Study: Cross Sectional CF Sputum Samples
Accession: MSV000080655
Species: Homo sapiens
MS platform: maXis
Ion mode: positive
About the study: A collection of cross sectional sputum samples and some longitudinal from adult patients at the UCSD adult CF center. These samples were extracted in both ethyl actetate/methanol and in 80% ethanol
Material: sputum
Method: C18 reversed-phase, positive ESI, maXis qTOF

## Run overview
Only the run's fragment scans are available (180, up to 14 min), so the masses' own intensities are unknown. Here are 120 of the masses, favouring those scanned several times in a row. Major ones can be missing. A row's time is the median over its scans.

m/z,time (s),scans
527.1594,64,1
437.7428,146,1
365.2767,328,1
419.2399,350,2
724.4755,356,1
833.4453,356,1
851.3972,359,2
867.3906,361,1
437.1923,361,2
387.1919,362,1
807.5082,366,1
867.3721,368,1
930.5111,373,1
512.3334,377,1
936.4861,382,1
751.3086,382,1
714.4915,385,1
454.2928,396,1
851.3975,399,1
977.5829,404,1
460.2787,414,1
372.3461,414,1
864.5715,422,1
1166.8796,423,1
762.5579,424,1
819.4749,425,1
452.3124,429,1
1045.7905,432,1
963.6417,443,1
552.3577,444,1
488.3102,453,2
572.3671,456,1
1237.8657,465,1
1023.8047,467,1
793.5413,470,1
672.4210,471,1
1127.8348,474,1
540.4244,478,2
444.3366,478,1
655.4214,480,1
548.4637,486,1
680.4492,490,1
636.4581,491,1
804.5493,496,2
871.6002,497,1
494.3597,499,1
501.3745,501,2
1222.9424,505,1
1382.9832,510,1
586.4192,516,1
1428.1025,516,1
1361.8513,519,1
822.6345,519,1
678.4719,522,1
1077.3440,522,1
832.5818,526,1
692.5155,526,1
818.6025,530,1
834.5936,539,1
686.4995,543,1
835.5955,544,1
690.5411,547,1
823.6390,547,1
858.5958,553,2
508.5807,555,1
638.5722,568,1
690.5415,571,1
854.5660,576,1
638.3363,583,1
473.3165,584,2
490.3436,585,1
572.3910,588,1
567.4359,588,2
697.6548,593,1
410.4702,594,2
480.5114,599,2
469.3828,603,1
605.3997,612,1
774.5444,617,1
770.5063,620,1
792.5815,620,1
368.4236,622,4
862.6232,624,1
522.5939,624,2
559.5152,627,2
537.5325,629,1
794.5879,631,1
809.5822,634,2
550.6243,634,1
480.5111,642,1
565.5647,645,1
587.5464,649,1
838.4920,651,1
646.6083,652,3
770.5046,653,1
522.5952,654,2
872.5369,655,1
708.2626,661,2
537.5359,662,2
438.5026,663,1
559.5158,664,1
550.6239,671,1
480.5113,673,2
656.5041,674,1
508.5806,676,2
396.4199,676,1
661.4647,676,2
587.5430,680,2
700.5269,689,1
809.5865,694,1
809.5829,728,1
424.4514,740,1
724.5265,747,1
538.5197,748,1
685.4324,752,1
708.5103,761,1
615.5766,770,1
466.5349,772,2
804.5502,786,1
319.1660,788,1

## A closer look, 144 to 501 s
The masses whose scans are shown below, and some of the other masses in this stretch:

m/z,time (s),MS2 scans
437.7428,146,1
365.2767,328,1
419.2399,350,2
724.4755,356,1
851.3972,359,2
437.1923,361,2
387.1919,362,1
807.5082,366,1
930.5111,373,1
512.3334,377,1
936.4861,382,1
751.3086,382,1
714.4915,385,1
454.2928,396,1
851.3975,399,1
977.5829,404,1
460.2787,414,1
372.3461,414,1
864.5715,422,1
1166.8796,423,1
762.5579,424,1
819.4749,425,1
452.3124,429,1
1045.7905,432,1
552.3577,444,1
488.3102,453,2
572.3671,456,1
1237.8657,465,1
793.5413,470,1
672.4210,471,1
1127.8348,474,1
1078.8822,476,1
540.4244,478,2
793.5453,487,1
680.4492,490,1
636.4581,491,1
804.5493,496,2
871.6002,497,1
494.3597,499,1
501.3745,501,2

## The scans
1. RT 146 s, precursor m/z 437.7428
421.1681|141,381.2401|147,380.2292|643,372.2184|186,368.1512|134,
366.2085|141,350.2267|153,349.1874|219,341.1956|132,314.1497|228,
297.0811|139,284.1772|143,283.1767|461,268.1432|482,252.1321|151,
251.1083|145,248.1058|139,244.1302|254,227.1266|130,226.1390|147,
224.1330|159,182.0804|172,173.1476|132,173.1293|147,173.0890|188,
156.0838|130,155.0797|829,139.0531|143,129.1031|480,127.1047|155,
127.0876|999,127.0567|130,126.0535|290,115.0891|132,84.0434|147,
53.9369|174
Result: Small ions: 129.1031 C6H13N2O+, 127.0876 C6H11N2O+. Formula: undetermined. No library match.

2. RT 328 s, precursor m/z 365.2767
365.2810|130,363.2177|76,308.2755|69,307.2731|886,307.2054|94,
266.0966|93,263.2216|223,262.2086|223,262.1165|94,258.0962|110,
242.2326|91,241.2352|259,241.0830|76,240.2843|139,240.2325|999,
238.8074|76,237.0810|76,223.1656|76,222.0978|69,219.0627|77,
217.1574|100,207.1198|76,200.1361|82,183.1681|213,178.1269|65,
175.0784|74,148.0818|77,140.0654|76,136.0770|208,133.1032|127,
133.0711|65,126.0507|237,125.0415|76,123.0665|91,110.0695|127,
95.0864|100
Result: Tentatively Lauramidopropyl betaine, CCCCCCCCCCCC(=O)NCCC[N+](C)(C)CC(=O)[O-] or a related isomer (C19H38N2O3, [M+Na]+). Estimated probability 0.61. Class: Carboxylic acids and derivatives.
Annotated peaks: 365.2810: C19H38N2NaO3+ precursor; 240.2325: C15H30NO+; 223.1656: C12H24NaO2+; 217.1574: C13H22NaO+; 95.0864: C7H11+

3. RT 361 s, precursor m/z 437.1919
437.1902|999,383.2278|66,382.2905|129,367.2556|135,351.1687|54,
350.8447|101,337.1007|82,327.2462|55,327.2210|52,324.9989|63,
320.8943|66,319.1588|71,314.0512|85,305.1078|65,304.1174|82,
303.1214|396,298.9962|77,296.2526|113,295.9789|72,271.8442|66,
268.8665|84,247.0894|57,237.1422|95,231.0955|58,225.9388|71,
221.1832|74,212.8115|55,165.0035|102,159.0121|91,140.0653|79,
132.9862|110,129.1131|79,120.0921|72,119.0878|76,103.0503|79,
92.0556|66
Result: Tentative composition C24H30NaO6+. This scan alone may not settle the call.

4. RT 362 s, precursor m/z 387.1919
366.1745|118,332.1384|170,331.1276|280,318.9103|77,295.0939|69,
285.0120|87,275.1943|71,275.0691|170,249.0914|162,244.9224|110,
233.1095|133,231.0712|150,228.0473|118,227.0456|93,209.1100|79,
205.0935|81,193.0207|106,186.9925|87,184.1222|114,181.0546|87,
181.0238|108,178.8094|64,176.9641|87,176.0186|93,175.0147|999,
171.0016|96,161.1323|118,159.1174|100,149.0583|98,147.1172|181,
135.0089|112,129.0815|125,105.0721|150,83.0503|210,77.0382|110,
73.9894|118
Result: Small ions: 161.1323 C12H17+, 159.1174 C12H15+, 147.1172 C11H15+, 77.0382 C6H5+. Formula: undetermined. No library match.

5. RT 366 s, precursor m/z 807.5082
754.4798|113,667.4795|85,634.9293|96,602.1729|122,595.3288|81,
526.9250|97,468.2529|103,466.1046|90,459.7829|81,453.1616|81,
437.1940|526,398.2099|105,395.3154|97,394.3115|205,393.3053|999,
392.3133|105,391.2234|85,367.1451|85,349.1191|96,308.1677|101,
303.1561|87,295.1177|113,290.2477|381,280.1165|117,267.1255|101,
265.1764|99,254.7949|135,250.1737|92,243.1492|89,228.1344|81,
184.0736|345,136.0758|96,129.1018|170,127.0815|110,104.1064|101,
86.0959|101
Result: Small ions: 104.1064 C5H14NO+, 86.0959 C5H12N+. Formula: undetermined. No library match.

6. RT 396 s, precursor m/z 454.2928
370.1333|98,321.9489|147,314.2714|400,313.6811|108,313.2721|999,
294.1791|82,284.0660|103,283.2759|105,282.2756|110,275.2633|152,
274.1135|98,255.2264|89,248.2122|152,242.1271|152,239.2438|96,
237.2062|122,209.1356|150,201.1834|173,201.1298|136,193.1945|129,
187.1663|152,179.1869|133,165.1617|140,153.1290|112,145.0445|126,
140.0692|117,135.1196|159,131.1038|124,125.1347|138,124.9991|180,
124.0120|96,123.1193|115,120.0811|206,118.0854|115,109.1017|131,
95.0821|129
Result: [M+H]+ of LPE 16:0, C21H44NO7P (rule-based lipid annotation).
Annotated peaks: 313.2721: C19H37O3+; 193.1945: C14H25+; 120.0811: C8H10N+; 118.0854: C5H12NO2+; 109.1017: C8H13+

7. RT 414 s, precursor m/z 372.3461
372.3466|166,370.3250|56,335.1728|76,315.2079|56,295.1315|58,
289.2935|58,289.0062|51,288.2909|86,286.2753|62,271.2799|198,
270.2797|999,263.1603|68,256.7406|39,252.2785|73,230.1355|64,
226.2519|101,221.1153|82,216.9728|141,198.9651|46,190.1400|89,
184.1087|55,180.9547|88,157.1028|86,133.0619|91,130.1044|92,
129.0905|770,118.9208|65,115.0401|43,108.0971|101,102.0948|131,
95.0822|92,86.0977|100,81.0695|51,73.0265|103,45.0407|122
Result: Ion formula C22H46NO3+; adduct and structure open. Estimated probability 0.97.
Annotated peaks: 372.3466: C22H46NO3+ precursor; 288.2909: C17H38NO2+; 286.2753: C17H36NO2+; 270.2797: C17H36NO+; 226.2519: C15H32N+; 129.0905: C7H13O2+; 81.0695: C6H9+

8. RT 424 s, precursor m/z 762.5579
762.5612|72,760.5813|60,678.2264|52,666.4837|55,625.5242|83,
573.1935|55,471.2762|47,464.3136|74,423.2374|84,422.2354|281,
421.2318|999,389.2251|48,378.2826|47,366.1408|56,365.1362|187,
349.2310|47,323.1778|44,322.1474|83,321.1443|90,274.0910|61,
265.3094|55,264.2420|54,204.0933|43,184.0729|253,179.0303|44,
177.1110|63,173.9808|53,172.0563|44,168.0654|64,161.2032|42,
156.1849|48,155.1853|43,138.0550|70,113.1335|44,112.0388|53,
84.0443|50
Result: Small ions: 112.0388 C5H6NO2+, 84.0443 C4H6NO+. Formula: undetermined. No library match.

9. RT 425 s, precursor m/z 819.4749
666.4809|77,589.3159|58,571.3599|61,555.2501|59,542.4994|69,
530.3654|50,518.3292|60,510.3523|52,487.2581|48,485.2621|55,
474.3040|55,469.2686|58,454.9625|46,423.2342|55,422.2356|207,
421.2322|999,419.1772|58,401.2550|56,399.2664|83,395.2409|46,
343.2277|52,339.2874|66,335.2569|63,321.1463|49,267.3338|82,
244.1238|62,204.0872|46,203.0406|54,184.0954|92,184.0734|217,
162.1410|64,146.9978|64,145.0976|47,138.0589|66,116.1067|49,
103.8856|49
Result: [2M+Na]+ of C18H39O7P; probably Tri(butoxyethyl)phosphate, CCCCOCCOP(=O)(OCCOCCCC)OCCOCCCC or a near isomer. This ion alone may not settle the call. Estimated probability 0.71.
Annotated peaks: 571.3599: C27H56O10P+

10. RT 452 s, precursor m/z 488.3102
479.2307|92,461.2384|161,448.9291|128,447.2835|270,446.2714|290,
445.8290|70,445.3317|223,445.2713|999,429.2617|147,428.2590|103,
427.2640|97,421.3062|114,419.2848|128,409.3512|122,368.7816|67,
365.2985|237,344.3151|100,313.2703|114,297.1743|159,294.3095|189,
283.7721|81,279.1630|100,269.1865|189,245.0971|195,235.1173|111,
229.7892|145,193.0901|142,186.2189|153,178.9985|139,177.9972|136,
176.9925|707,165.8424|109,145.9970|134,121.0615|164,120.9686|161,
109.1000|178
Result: Tentatively the lipid LPE O-18:1 (C23H48NO6P, [M+Na]+).

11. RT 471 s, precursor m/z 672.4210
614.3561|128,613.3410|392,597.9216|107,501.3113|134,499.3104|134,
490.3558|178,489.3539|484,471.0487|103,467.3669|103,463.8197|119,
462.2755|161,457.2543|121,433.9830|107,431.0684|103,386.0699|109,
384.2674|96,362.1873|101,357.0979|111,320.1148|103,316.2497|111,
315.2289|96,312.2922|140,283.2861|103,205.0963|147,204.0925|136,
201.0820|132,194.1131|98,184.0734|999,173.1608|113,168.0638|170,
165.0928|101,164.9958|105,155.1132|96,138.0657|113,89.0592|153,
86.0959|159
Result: Tentative composition C33H64NNaO9P+. Estimated probability 0.65.
Annotated peaks: 501.3113: C30H46O4P+; 457.2543: C20H42O9P+; 384.2674: C21H39NO3P+; 316.2497: C17H34NO4+; 315.2289: C19H32NaO2+; 205.0963: C7H19NaO3P+; 168.0638: C6H11NNaO3+; 86.0959: C5H12N+

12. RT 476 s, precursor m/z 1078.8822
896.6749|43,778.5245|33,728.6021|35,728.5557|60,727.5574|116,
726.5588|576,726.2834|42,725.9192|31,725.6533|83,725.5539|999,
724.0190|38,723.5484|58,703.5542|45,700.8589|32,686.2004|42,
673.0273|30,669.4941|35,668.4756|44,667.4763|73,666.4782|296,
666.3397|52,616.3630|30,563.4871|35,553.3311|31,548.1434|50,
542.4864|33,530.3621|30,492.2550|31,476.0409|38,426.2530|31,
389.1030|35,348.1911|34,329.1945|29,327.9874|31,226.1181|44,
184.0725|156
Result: Tentative composition C71H116NO6+. Estimated probability 0.58.
Annotated peaks: 896.6749: C58H90NO6+; 727.5574: C48H73NO4+•; 726.5588: C49H74O4+•; 725.5539: C49H73O4+; 667.4763: C45H63O4+

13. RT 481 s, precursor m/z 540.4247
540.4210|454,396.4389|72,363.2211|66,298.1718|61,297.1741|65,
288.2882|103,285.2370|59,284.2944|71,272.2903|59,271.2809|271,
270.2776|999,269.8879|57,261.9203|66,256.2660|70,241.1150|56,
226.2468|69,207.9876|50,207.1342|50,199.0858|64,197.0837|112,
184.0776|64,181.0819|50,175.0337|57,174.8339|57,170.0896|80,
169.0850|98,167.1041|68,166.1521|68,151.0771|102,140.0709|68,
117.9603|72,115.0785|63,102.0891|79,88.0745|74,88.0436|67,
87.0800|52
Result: Tentative composition C31H58NO6+. Estimated probability 0.82.
Annotated peaks: 540.4210: C31H58NO6+ precursor; 288.2882: C17H38NO2+; 284.2944: C18H38NO+; 270.2776: C17H36NO+; 197.0837: C13H11NO+•; 169.0850: C9H13O3+; 140.0709: C7H10NO2+; 87.0800: C5H11O+

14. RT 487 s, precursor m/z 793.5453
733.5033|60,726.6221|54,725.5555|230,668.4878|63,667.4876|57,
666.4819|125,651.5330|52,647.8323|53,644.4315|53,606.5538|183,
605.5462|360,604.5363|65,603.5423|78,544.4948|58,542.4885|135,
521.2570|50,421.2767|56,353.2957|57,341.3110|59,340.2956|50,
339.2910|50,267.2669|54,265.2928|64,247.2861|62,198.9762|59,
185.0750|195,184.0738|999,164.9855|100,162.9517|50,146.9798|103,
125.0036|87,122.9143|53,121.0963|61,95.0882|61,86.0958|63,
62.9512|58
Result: Tentative composition C44H78N2O8P+. Estimated probability 0.64.
Annotated peaks: 544.4948: C32H66NO5+; 267.2669: C18H35O+; 198.9762: C2H4N2O7P+; 121.0963: C4H13N2O2+; 86.0958: C5H12N+

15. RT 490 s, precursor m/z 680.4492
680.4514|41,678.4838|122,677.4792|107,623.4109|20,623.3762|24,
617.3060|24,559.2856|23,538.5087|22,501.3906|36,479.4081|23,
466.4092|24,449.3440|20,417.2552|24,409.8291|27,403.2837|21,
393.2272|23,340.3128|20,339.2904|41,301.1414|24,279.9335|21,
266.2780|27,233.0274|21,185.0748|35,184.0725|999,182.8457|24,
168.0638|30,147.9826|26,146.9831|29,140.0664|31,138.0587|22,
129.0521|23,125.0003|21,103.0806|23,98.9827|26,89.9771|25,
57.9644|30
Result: Ion formula C34H67NO10P+; adduct and structure open. Estimated probability 0.90. Class: Glycerophospholipids.
Annotated peaks: 680.4514: C34H67NO10P+ precursor; 339.2904: C21H39O3+

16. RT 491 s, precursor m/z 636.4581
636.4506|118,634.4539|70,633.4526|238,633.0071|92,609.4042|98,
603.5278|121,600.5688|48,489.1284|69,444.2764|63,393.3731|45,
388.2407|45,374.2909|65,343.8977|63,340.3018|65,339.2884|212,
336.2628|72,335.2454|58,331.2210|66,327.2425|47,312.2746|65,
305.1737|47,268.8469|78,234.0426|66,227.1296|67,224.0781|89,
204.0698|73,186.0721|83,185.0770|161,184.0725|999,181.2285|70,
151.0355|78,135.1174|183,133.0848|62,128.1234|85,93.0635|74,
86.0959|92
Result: [M+H]+ of PC 25:0, C33H66NO8P (rule-based lipid annotation). Only the total of carbons and double bonds is known.
Annotated peaks: 393.3731: C26H49O2+; 374.2909: C20H40NO5+; 340.3018: C24H38N+; 339.2884: C21H39O3+; 305.1737: C18H25O4+; 135.1174: C10H15+; 86.0959: C5H12N+

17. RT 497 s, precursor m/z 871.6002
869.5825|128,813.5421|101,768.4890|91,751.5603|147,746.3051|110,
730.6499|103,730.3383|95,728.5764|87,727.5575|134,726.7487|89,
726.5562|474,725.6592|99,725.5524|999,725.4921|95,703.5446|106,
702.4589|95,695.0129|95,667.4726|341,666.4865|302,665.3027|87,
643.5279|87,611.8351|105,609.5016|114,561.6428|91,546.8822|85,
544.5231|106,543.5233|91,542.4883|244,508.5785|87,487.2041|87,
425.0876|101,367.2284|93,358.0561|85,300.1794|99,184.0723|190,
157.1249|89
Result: Tentative composition C50H89KO7P+. This ion alone may not settle the call. Estimated probability 0.53.
Annotated peaks: 725.4921: C39H75KO7P+; 544.5231: C37H68O2+•; 487.2041: C25H37KO5P+; 367.2284: C24H31O3+

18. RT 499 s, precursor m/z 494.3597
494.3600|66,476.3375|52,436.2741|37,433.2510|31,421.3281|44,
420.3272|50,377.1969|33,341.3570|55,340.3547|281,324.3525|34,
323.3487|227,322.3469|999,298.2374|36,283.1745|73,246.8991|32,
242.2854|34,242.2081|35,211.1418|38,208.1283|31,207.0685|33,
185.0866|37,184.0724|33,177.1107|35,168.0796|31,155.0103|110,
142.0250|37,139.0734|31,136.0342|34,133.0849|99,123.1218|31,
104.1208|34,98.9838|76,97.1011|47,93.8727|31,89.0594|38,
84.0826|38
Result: Lipid LPE O-20:1 (C25H52NO6P, [M+H]+); chains and positions are not fixed. Estimated probability 0.92.
Annotated peaks: 494.3600: C25H53NO6P+ precursor; 322.3469: C22H44N+; 155.0103: C3H8O5P+; 98.9838: H4O4P+; 97.1011: C7H13+

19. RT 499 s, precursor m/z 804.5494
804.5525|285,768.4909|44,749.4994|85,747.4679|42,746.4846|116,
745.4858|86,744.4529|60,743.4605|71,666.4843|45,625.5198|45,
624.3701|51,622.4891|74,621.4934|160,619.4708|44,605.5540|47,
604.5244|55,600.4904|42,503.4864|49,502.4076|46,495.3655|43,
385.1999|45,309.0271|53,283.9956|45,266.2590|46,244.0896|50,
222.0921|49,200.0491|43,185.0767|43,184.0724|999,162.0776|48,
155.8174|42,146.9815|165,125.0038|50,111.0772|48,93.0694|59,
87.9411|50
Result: Probably PC 38:7, C46H78NO8P, as [M+H]+. Estimated probability 0.90.
Annotated peaks: 804.5525: C46H79NO8P+ precursor; 746.4846: C43H71O8P+•; 624.3701: C33H55NO8P+; 283.9956: C10H7NO7P+; 222.0921: C15H12NO+; 93.0694: C7H9+

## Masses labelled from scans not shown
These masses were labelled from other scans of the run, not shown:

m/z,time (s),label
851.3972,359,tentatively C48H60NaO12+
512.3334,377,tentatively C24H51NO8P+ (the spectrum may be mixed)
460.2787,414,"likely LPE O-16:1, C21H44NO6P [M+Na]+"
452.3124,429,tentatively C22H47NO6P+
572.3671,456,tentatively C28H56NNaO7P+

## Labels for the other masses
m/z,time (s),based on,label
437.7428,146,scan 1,unknown
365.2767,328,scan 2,"tentatively Lauramidopropyl betaine or an isomer, C19H38N2O3 [M+Na]+, usually a lab contaminant"
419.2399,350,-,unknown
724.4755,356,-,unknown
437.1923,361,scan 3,tentatively C24H30NaO6+
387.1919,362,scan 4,unknown
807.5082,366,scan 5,unknown
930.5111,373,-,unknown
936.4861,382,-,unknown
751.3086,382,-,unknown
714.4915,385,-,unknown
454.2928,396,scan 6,"LPE 16:0, C21H44NO7P [M+H]+"
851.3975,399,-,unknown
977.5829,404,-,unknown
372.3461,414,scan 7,C22H46NO3+
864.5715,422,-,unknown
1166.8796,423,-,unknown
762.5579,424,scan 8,unknown
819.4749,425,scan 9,"likely Tri(butoxyethyl)phosphate or an isomer, C18H39O7P [2M+Na]+, usually a lab contaminant"
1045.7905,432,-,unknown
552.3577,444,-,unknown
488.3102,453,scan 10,"tentatively LPE O-18:1, C23H48NO6P [M+Na]+"
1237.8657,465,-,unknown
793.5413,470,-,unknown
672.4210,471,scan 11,tentatively C33H64NNaO9P+
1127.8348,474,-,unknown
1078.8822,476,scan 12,tentatively C71H116NO6+
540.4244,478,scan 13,tentatively C31H58NO6+
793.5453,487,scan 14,tentatively C44H78N2O8P+
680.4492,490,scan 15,C34H67NO10P+
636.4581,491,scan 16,"PC 25:0, C33H66NO8P [M+H]+"
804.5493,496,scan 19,"likely PC 38:7, C46H78NO8P [M+H]+"
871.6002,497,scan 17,tentatively C50H89KO7P+
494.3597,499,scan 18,"LPE O-20:1, C25H52NO6P [M+H]+"
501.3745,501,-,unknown